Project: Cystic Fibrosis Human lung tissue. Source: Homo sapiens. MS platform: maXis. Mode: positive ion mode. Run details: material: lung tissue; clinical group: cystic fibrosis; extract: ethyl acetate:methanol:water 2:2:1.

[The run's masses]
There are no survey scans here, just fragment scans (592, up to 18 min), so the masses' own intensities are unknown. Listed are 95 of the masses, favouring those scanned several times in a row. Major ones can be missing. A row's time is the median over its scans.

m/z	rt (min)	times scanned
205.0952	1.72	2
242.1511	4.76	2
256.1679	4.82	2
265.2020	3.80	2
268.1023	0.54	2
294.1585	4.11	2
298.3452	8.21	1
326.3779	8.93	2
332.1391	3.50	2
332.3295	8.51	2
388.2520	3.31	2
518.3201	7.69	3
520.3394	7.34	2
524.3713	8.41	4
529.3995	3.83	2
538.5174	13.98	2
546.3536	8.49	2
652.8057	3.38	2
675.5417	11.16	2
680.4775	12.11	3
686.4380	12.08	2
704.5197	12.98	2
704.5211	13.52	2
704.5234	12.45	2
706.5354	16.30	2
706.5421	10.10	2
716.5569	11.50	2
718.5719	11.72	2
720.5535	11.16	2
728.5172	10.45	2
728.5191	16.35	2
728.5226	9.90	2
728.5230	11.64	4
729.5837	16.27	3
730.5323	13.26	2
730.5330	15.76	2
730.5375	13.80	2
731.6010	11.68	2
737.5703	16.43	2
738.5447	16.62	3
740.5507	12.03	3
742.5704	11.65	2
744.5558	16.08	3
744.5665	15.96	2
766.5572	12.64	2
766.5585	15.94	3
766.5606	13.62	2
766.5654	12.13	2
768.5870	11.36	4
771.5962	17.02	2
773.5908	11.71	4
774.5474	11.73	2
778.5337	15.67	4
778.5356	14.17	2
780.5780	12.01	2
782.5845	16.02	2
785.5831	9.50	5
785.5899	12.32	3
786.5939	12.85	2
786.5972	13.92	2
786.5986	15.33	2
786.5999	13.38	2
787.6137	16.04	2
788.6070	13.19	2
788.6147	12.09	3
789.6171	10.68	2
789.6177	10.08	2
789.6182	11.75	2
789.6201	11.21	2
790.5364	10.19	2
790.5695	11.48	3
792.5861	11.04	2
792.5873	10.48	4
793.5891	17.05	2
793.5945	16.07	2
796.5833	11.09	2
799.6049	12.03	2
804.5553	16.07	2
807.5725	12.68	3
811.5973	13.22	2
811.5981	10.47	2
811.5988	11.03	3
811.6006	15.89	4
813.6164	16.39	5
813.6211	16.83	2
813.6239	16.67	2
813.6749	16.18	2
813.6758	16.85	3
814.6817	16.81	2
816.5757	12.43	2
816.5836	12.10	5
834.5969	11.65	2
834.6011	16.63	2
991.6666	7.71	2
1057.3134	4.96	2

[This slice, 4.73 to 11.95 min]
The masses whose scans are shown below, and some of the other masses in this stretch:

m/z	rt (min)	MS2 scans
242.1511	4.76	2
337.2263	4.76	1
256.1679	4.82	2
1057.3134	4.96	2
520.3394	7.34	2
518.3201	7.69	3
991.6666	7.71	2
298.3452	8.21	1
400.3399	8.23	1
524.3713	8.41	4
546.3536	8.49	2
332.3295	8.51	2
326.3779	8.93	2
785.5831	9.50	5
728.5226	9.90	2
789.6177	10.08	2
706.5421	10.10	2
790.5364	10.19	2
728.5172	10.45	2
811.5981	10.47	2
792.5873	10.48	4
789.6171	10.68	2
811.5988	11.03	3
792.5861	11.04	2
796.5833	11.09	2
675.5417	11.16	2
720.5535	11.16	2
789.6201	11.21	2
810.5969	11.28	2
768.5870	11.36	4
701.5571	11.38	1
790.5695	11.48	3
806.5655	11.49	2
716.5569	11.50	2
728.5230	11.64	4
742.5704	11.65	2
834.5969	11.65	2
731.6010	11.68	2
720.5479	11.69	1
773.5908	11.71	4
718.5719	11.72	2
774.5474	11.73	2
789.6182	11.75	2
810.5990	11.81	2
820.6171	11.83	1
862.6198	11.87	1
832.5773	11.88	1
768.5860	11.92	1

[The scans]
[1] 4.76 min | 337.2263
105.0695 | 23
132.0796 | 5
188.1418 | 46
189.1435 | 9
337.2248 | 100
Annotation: Assigned product ions: 188.1418 C13H18N+, 132.0796 C9H10N+, 105.0695 C8H9+. The ion is C22H29N2O+. Confidence 1.00.

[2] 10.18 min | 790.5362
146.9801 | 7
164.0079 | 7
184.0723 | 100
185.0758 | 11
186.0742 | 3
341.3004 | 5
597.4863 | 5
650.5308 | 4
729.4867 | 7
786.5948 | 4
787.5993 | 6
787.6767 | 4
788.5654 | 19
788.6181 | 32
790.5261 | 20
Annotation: Best ion formula, uncertain: C45H77NO8P+.

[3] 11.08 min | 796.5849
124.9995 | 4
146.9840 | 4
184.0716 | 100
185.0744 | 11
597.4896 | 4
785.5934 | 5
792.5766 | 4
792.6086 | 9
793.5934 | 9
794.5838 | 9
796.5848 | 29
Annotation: Best ion formula, uncertain: C45H83NO8P+.

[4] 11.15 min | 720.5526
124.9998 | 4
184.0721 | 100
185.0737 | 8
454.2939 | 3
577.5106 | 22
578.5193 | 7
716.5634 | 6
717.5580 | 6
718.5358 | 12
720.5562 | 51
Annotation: phosphatidylcholine; PC 31:0; C39H78NO8P; [M+H]+. Only the total of carbons and double bonds is known.

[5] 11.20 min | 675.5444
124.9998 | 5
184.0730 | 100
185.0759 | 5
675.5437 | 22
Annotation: Ion C37H76N2O6P+, likely [M+H]+ of C37H75N2O6P; structure open. Confidence 0.98.

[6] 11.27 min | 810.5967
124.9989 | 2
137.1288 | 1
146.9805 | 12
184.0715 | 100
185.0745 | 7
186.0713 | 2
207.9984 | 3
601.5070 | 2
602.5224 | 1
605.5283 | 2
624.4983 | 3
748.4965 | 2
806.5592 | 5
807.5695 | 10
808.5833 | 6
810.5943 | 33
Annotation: Ion C46H85NO8P+, likely [M+H]+ of C46H84NO8P; structure open. Confidence 0.97.

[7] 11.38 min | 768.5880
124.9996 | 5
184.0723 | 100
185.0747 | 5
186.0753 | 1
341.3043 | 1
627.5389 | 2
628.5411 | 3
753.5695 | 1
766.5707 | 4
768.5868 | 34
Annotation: Lipid: PC O-36:4 (C44H82NO7P, [M+H]+).

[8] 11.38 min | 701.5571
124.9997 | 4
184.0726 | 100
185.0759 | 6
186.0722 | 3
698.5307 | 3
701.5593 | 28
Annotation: SM 34:2;O2, C39H77N2O6P, [M+H]+; sphingomyelin by its class-specific fragments. Only the total of carbons and double bonds is known.

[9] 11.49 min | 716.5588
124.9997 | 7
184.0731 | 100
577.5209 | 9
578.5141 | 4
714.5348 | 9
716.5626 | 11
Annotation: Fragments: 578.5141 C36H68NO4+, 577.5209 C37H69O4+. Lipid: PC O-32:2 (C40H78NO7P, [M+H]+). Only the total of carbons and double bonds is known.

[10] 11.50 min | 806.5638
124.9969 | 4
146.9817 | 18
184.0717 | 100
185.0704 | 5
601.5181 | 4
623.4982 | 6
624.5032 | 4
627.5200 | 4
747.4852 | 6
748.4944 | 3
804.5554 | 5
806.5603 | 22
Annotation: Ion C46H81NO8P+, likely [M+H]+ of C46H80NO8P; structure open. Confidence 0.94.

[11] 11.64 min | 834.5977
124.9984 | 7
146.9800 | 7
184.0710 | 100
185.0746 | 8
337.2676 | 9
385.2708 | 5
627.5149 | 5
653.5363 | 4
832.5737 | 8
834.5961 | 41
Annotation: Lipid PC 40:6 (C48H84NO8P, [M+H]+); chains and positions are not fixed. Confidence 0.96.

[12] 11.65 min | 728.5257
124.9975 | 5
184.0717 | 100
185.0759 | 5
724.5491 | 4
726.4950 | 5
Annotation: Ion C40H75NO8P+, likely [M+H]+ of C40H74NO8P; structure open. Confidence 0.91.

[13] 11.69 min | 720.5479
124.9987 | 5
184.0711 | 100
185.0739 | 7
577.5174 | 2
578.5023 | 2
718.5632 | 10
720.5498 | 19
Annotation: [M+H]+ of PC 31:0, C39H78NO8P (rule-based lipid annotation). Sum composition; the individual chains are not resolved.

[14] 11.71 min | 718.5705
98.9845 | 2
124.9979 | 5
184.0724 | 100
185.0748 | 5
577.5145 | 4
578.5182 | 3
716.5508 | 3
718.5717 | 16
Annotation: Level 3: PC O-32:1 | C40H80NO7P | [M+H]+. Only the total of carbons and double bonds is known.

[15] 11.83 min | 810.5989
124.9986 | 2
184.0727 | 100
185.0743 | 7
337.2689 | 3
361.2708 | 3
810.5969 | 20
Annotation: PC 38:4, C46H84NO8P, [M+H]+; phosphatidylcholine by its class-specific fragments. Sum composition; the individual chains are not resolved.

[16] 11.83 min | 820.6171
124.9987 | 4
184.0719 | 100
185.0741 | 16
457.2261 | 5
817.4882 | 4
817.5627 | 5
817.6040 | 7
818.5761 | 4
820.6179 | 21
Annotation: ether phosphatidylcholine; PC O-40:6; C48H86NO7P; [M+H]+. Sum composition; the individual chains are not resolved.

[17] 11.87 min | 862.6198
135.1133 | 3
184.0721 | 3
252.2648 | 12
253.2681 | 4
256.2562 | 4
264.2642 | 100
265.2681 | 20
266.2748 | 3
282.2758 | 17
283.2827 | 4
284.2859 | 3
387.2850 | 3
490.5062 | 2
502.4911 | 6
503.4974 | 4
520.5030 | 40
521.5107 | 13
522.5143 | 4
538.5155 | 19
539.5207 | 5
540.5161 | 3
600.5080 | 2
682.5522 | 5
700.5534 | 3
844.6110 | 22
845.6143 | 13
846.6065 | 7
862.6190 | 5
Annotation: Fragments: 844.6110 C46H86NO12+, 538.5155 C34H68NO3+. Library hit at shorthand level: Hex2Cer 34:1;O2 | C46H87NO13 | [M+H]+.

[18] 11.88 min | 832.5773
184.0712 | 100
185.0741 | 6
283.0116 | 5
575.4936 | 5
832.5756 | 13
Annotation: The ion is C46H84NNaO8P+. This ion alone may not settle the call. Confidence 0.93.

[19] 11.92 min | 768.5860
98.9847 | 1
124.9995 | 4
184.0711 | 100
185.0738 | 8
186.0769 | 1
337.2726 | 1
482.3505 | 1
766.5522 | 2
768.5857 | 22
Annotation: Lipid: PC O-36:4 (C44H82NO7P, [M+H]+). Only the total of carbons and double bonds is known.

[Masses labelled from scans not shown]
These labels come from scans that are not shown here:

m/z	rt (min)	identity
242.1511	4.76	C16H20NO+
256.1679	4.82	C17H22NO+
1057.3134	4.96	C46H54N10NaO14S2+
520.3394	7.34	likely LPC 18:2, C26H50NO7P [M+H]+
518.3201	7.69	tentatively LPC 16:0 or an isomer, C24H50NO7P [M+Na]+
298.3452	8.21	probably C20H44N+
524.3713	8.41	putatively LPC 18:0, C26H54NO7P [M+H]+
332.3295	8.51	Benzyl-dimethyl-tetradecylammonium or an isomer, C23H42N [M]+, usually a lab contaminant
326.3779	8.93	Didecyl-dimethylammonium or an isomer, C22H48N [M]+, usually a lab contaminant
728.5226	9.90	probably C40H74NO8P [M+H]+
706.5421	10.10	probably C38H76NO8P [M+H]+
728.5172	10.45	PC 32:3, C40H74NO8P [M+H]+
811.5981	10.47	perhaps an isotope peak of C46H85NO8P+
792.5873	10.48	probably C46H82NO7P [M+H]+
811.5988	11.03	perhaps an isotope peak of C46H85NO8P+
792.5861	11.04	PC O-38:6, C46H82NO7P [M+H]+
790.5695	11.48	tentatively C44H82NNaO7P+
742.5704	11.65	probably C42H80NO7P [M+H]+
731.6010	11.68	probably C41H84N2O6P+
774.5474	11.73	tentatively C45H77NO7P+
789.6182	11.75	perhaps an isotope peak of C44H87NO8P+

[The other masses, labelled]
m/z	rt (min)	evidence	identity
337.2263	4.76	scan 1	C22H29N2O+
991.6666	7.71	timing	probably [2M+H]+ of the molecule that gives 518.3201 (tentatively LPC 16:0 or an isomer)
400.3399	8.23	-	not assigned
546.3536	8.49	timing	probably [M+Na]+ of the molecule that gives 524.3713 (putatively LPC 18:0)
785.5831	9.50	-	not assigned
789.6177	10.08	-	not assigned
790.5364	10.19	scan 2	tentatively C45H77NO8P+
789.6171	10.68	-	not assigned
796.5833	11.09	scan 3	tentatively C45H83NO8P+
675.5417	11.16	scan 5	probably C37H75N2O6P [M+H]+
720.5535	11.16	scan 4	PC 31:0, C39H78NO8P [M+H]+
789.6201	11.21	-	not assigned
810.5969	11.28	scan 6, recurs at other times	probably C46H84NO8P [M+H]+ (perhaps background, or a peak's tail)
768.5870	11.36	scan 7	PC O-36:4, C44H82NO7P [M+H]+
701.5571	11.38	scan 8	SM 34:2;O2, C39H77N2O6P [M+H]+
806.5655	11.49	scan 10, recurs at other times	probably C46H80NO8P [M+H]+ (perhaps background, or a peak's tail)
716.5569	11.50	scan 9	PC O-32:2, C40H78NO7P [M+H]+
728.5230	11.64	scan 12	probably C40H74NO8P [M+H]+
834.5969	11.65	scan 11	PC 40:6, C48H84NO8P [M+H]+
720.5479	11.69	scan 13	PC 31:0, C39H78NO8P [M+H]+
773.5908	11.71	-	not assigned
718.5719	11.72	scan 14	PC O-32:1, C40H80NO7P [M+H]+
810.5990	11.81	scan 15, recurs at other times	PC 38:4, C46H84NO8P [M+H]+ (perhaps background, or a peak's tail)
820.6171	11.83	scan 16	PC O-40:6, C48H86NO7P [M+H]+
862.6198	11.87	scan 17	putatively Hex2Cer 34:1;O2, C46H87NO13 [M+H]+
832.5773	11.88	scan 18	probably C46H84NNaO8P+
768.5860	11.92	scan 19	PC O-36:4, C44H82NO7P [M+H]+

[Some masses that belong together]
- At 7.69 min, 2 masses probably come from one molecule, tentatively LPC 16:0 or an isomer (C24H50NO7P): 518.3201 [M+Na]+ and 991.6666 [2M+H]+.
- At 8.41 min, 2 masses probably come from one molecule, putatively LPC 18:0 (C26H54NO7P): 524.3713 [M+H]+ and 546.3536 [M+Na]+.